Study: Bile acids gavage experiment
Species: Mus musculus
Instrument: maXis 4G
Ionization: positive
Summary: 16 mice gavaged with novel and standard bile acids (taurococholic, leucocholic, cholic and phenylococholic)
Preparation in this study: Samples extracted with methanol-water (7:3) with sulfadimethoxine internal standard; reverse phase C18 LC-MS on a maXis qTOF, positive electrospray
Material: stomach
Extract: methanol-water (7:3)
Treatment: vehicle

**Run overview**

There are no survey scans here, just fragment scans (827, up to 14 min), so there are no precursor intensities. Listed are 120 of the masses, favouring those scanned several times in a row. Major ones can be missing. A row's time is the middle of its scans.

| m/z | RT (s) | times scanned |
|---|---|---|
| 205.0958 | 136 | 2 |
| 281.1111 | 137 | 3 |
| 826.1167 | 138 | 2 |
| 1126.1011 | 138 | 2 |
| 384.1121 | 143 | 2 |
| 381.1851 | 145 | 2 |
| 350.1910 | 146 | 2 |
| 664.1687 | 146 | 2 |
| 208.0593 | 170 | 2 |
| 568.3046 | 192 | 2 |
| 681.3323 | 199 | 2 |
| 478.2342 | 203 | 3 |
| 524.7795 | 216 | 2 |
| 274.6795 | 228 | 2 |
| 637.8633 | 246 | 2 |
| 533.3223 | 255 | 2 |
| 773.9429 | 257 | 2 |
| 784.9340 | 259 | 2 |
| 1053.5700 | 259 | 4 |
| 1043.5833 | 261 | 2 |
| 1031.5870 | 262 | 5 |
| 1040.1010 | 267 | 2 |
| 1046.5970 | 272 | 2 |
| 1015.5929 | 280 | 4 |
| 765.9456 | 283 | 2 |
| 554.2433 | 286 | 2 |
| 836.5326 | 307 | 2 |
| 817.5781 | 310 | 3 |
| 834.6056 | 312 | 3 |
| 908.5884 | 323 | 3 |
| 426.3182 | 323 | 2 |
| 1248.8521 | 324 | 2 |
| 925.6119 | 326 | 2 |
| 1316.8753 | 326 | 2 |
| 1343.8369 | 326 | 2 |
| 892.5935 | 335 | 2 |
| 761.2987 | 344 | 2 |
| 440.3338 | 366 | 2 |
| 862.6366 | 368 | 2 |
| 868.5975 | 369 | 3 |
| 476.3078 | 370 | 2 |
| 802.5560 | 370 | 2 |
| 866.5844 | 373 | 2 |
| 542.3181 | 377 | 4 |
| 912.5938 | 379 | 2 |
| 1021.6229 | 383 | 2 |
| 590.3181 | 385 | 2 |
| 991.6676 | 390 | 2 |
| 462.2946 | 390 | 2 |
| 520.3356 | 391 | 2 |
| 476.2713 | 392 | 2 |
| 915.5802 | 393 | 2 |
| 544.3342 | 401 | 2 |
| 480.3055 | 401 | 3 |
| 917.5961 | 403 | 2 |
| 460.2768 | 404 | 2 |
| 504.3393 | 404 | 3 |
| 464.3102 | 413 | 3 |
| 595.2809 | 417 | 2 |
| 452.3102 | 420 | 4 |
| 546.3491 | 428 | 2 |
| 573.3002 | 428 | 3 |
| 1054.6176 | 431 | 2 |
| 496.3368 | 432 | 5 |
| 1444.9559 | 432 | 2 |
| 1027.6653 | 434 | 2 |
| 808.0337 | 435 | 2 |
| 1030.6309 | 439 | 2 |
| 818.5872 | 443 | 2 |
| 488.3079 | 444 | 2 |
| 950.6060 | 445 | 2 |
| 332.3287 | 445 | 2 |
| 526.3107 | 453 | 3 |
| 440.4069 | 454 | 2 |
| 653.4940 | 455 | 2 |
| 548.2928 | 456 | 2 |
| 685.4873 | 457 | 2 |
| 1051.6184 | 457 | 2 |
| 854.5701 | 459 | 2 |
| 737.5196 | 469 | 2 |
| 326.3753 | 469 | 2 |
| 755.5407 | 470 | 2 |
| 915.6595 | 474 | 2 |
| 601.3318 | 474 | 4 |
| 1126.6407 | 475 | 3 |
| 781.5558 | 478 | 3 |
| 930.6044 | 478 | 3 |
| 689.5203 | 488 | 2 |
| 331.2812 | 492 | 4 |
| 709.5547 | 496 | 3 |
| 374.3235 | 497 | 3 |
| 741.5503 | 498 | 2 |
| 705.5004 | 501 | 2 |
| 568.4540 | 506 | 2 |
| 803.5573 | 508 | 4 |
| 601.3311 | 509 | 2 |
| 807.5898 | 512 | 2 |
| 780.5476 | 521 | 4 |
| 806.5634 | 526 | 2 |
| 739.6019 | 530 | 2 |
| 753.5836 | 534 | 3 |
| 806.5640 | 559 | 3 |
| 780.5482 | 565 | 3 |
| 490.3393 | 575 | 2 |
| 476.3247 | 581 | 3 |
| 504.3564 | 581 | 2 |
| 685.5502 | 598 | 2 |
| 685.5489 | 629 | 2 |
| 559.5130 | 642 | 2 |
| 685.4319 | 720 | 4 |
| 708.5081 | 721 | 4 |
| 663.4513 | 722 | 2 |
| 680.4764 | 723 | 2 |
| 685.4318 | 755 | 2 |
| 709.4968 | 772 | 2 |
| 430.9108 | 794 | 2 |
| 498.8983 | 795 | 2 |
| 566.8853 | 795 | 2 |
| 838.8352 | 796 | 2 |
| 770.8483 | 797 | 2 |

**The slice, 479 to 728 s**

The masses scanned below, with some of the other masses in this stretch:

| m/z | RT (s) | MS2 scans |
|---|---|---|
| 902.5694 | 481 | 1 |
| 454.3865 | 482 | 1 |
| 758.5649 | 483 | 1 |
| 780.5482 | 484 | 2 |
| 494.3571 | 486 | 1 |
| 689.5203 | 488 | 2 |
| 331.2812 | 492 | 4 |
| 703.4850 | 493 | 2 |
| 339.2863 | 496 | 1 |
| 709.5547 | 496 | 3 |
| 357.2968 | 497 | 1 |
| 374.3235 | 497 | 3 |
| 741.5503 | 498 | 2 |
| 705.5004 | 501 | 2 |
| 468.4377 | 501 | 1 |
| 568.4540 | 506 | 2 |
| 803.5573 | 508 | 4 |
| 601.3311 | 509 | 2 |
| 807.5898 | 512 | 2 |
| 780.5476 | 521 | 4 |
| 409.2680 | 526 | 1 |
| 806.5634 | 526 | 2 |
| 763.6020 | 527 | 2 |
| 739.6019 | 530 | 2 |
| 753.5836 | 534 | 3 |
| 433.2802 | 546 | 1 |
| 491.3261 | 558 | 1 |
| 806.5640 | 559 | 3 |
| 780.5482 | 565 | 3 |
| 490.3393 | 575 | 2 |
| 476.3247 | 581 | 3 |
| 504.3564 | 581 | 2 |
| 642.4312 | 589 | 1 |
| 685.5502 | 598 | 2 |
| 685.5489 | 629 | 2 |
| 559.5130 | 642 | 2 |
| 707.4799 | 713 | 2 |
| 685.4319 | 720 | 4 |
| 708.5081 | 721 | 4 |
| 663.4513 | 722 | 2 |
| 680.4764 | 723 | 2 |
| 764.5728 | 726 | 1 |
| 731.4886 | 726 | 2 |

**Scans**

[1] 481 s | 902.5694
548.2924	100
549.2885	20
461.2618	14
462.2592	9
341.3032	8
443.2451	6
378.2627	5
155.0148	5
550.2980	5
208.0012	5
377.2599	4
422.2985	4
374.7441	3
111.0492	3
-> Tentatively the lipid PI 38:5 (C47H81O13P, [M+NH4]+).
Annotated peaks: 208.0012 C5H7NO6P+; 341.3032 C21H41O3+; 378.2627 C22H36NO4+; 462.2592 C22H41NO7P+

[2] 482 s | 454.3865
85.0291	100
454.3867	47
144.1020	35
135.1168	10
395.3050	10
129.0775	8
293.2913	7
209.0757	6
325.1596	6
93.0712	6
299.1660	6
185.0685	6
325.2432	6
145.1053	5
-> Ion formula C27H52NO4+; adduct and structure open.
Annotated peaks: 85.0291 C4H5O2+; 135.1168 C10H15+; 144.1020 C7H14NO2+; 454.3867 C27H52NO4+ (precursor)

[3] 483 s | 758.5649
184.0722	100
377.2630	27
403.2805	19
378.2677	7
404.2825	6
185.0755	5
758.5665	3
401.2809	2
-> Fragments are those of a phosphatidylcholine. Mass fits PC 34:2, C42H80NO8P, as [M+H]+.
Annotated peaks: 184.0722 C5H15NO4P+; 758.5665 C42H81NO8P+ (precursor)

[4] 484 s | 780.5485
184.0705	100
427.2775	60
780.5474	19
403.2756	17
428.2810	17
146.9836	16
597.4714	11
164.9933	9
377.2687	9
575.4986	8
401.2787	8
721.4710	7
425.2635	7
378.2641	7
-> Appears at about the same time as scan 3, and the two masses fit one molecule, C42H80NO8P, as [M+H]+ there and [M+Na]+ here. Going by this scan only: Ion formula C44H79NO8P+; adduct and structure open.

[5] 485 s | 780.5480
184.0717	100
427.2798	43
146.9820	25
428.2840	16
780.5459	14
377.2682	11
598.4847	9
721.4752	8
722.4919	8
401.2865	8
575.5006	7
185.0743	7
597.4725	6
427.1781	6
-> Appears at about the same time as scan 3, and the two masses fit one molecule, C42H80NO8P, as [M+H]+ there and [M+Na]+ here. From this scan alone: Ion formula C44H79NO8P+; adduct and structure open. Likely class: Glycerophospholipids.
Annotated peaks: 377.2682 C23H37O4+; 427.2798 C20H44O7P+; 575.5006 C37H67O4+; 598.4847 C38H64NO4+; 721.4752 C41H70O8P+ (C3H9N lost); 780.5459 C44H79NO8P+ (precursor)

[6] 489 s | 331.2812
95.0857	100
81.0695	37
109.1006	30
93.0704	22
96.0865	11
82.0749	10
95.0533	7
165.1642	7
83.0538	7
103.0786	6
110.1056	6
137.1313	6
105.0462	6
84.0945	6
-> Ion formula C19H39O4+; adduct and structure open.
Annotated peaks: 81.0695 C6H9+; 93.0704 C7H9+; 95.0857 C7H11+; 109.1006 C8H13+; 165.1642 C12H21+

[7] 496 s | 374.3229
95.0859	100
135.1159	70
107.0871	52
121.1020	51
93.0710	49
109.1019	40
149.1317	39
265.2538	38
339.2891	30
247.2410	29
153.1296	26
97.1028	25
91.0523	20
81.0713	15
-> [M+NH4]+ of MG 18:1, C21H40O4; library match, given at the level the spectrum supports. Belongs to monoacylglycerol.
Annotated peaks: 95.0859 C7H11+; 109.1019 C8H13+; 121.1020 C9H13+; 135.1159 C10H15+; 149.1317 C11H17+; 247.2410 C18H31+; 265.2538 C18H33O+; 339.2891 C21H39O3+ (H2O + NH3 lost)

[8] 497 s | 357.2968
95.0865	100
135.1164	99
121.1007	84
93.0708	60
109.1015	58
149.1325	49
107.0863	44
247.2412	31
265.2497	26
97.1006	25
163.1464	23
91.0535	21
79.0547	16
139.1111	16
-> Comes out with scan 7, and the two masses fit one molecule, C21H40O4, as [M+NH4]+ there and [M+H]+ here. MG 18:1, C21H40O4, [M+H]+ (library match). (monoacylglycerol).
Annotated peaks: 79.0547 C6H7+; 97.1006 C7H13+; 107.0863 C8H11+; 109.1015 C8H13+; 121.1007 C9H13+; 135.1164 C10H15+; 139.1111 C9H15O+; 149.1325 C11H17+; 247.2412 C18H31+

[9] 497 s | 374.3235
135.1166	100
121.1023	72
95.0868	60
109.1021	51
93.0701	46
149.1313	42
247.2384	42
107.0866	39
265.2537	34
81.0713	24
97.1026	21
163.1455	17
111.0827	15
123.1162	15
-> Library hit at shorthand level: MG 18:1 | C21H40O4 | [M+NH4]+. Class: monoacylglycerol.
Annotated peaks: 93.0701 C7H9+; 123.1162 C9H15+; 135.1166 C10H15+; 149.1313 C11H17+; 265.2537 C18H33O+

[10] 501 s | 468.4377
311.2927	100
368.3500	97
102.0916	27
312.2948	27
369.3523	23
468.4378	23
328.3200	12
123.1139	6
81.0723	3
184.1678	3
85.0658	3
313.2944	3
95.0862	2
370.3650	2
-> Ion C29H58NO3+, likely [M+H]+ of C29H57NO3; structure open. Likely class: Fatty Acyls.
Ranked candidates for C29H57NO3 [M+H]+: CCCCCCCCCCCCCCCCCC(=O)OCCN1C(C)(C)CC(O)CC1(C)C (60%); none of these (40%)
Annotated peaks: 102.0916 C5H12NO+; 311.2927 C20H39O2+; 328.3200 C20H42NO2+; 368.3500 C23H46NO2+; 468.4378 C29H58NO3+ (precursor)

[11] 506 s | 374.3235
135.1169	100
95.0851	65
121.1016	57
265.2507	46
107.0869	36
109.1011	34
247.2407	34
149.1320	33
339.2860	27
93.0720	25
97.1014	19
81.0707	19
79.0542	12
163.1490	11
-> MG 18:1, C21H40O4, [M+NH4]+ (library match). Compound class: monoacylglycerol.
Annotated peaks: 79.0542 C6H7+; 81.0707 C6H9+; 95.0851 C7H11+; 97.1014 C7H13+; 109.1011 C8H13+; 121.1016 C9H13+; 135.1169 C10H15+; 149.1320 C11H17+; 247.2407 C18H31+

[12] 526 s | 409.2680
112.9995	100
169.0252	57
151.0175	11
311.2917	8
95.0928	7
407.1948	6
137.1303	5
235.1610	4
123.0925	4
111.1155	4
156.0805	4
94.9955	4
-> Best ion formula, uncertain: C25H38NaO3+. Another ion of the same compound would help confirm this.
Annotated peaks: 169.0252 C9H6NaO2+

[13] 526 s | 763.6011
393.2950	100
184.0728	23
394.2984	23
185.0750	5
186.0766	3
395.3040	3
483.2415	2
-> Ion formula C44H84NaO8+; adduct and structure open. Likely class: Fatty Acyls.
Annotated peaks: 393.2950 C22H42NaO4+

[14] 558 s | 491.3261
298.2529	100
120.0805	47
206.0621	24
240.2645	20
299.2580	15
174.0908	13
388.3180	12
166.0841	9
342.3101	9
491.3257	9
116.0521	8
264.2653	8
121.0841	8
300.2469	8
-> Ion C28H47N2O3S+, likely [M+H]+ of C28H46N2O3S; structure open. Likely class: Carboxylic acids and derivatives.
Ranked candidates for C28H46N2O3S [M+H]+: CCCCCCCCCCCCCCCC1NC(C(=O)NC(Cc2ccccc2)C(=O)O)CS1 (in silico) (19%); none of these (81%)
Annotated peaks: 116.0521 C5H10NS+; 120.0805 C8H10N+; 174.0908 C11H12NO+; 206.0621 C11H12NOS+; 298.2529 C21H32N+; 491.3257 C28H47N2O3S+ (precursor)

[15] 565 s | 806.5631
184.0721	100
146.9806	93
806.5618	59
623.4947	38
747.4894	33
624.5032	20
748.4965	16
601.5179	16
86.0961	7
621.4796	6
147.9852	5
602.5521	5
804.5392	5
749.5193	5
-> Ion formula C44H82NNaO8P+; adduct and structure open. Likely class: Glycerophospholipids.
Annotated peaks: 86.0961 C5H12N+; 747.4894 C41H73NaO8P+ (C3H9N lost); 748.4965 C41H74NaO8P+•; 806.5618 C44H82NNaO8P+ (precursor)

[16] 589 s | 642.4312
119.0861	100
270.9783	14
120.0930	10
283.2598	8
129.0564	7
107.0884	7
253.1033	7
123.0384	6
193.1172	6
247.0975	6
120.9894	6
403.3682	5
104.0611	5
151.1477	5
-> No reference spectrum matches. Formula: undetermined. Small ions: 151.1477 C11H19+, 119.0861 C9H11+.

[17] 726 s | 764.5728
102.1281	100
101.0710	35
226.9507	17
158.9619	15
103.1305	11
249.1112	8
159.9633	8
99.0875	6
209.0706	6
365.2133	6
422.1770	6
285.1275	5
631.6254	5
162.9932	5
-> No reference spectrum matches. Formula: undetermined. Small ions: 102.1281 C6H16N+, 101.0710 C4H9N2O+.

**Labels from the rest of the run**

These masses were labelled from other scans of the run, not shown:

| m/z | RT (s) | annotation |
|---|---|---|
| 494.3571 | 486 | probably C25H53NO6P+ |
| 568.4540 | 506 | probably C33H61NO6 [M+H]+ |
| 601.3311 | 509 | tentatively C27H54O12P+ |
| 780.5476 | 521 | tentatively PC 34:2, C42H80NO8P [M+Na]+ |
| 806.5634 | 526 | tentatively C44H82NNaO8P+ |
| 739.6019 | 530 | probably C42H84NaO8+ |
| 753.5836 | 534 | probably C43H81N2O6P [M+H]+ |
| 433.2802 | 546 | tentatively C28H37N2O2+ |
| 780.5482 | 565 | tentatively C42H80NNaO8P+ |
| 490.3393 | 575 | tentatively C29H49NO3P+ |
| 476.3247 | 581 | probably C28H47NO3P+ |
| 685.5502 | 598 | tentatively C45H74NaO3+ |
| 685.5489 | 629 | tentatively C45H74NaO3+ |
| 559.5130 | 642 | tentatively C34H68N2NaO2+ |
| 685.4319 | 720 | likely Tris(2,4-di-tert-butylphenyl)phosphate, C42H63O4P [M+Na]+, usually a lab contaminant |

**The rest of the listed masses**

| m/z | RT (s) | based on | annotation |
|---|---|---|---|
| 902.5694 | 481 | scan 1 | tentatively PI 38:5, C47H81O13P [M+NH4]+ |
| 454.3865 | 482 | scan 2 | C27H52NO4+ |
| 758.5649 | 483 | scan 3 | PC 34:2, C42H80NO8P [M+H]+ |
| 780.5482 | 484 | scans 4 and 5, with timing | probably C44H79NO8P+, though it may just be [M+Na]+ of the molecule that gives 758.5649 (PC 34:2) |
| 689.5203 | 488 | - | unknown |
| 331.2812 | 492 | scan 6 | C19H39O4+ |
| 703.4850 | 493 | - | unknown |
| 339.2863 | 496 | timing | probably [M+H-H2O]+ of the molecule that gives 357.2968 (putatively MG 18:1) |
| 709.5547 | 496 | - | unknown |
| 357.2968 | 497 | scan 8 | putatively MG 18:1, C21H40O4 [M+H]+ |
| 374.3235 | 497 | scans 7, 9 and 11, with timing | probably [M+NH4]+ of the molecule that gives 357.2968 (putatively MG 18:1) |
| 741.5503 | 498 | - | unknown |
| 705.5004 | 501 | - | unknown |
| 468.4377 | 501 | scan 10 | probably C29H57NO3 [M+H]+ |
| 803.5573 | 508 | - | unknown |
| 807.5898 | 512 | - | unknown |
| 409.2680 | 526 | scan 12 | tentatively C25H38NaO3+ |
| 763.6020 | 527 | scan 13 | C44H84NaO8+ |
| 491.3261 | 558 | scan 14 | probably C28H46N2O3S [M+H]+ |
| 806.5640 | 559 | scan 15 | C44H82NNaO8P+ |
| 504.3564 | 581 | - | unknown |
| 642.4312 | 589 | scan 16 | unknown |
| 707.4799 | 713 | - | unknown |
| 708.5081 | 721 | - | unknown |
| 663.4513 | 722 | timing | probably [M+H]+ of the molecule that gives 685.4319 (likely Tris(2,4-di-tert-butylphenyl)phosphate), usually a lab contaminant |
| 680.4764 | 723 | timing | probably [M+NH4]+ of the molecule that gives 685.4319 (likely Tris(2,4-di-tert-butylphenyl)phosphate), usually a lab contaminant |
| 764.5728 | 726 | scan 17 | unknown |
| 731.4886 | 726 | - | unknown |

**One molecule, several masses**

- At 497 s, 3 masses probably come from one molecule, putatively MG 18:1 (C21H40O4): 357.2968 [M+H]+, 374.3235 [M+NH4]+ and 339.2863 [M+H-H2O]+.
- At 720 s, 3 masses probably come from one molecule, likely Tris(2,4-di-tert-butylphenyl)phosphate (C42H63O4P), usually a lab contaminant: 685.4319 [M+Na]+, 663.4513 [M+H]+ and 680.4764 [M+NH4]+.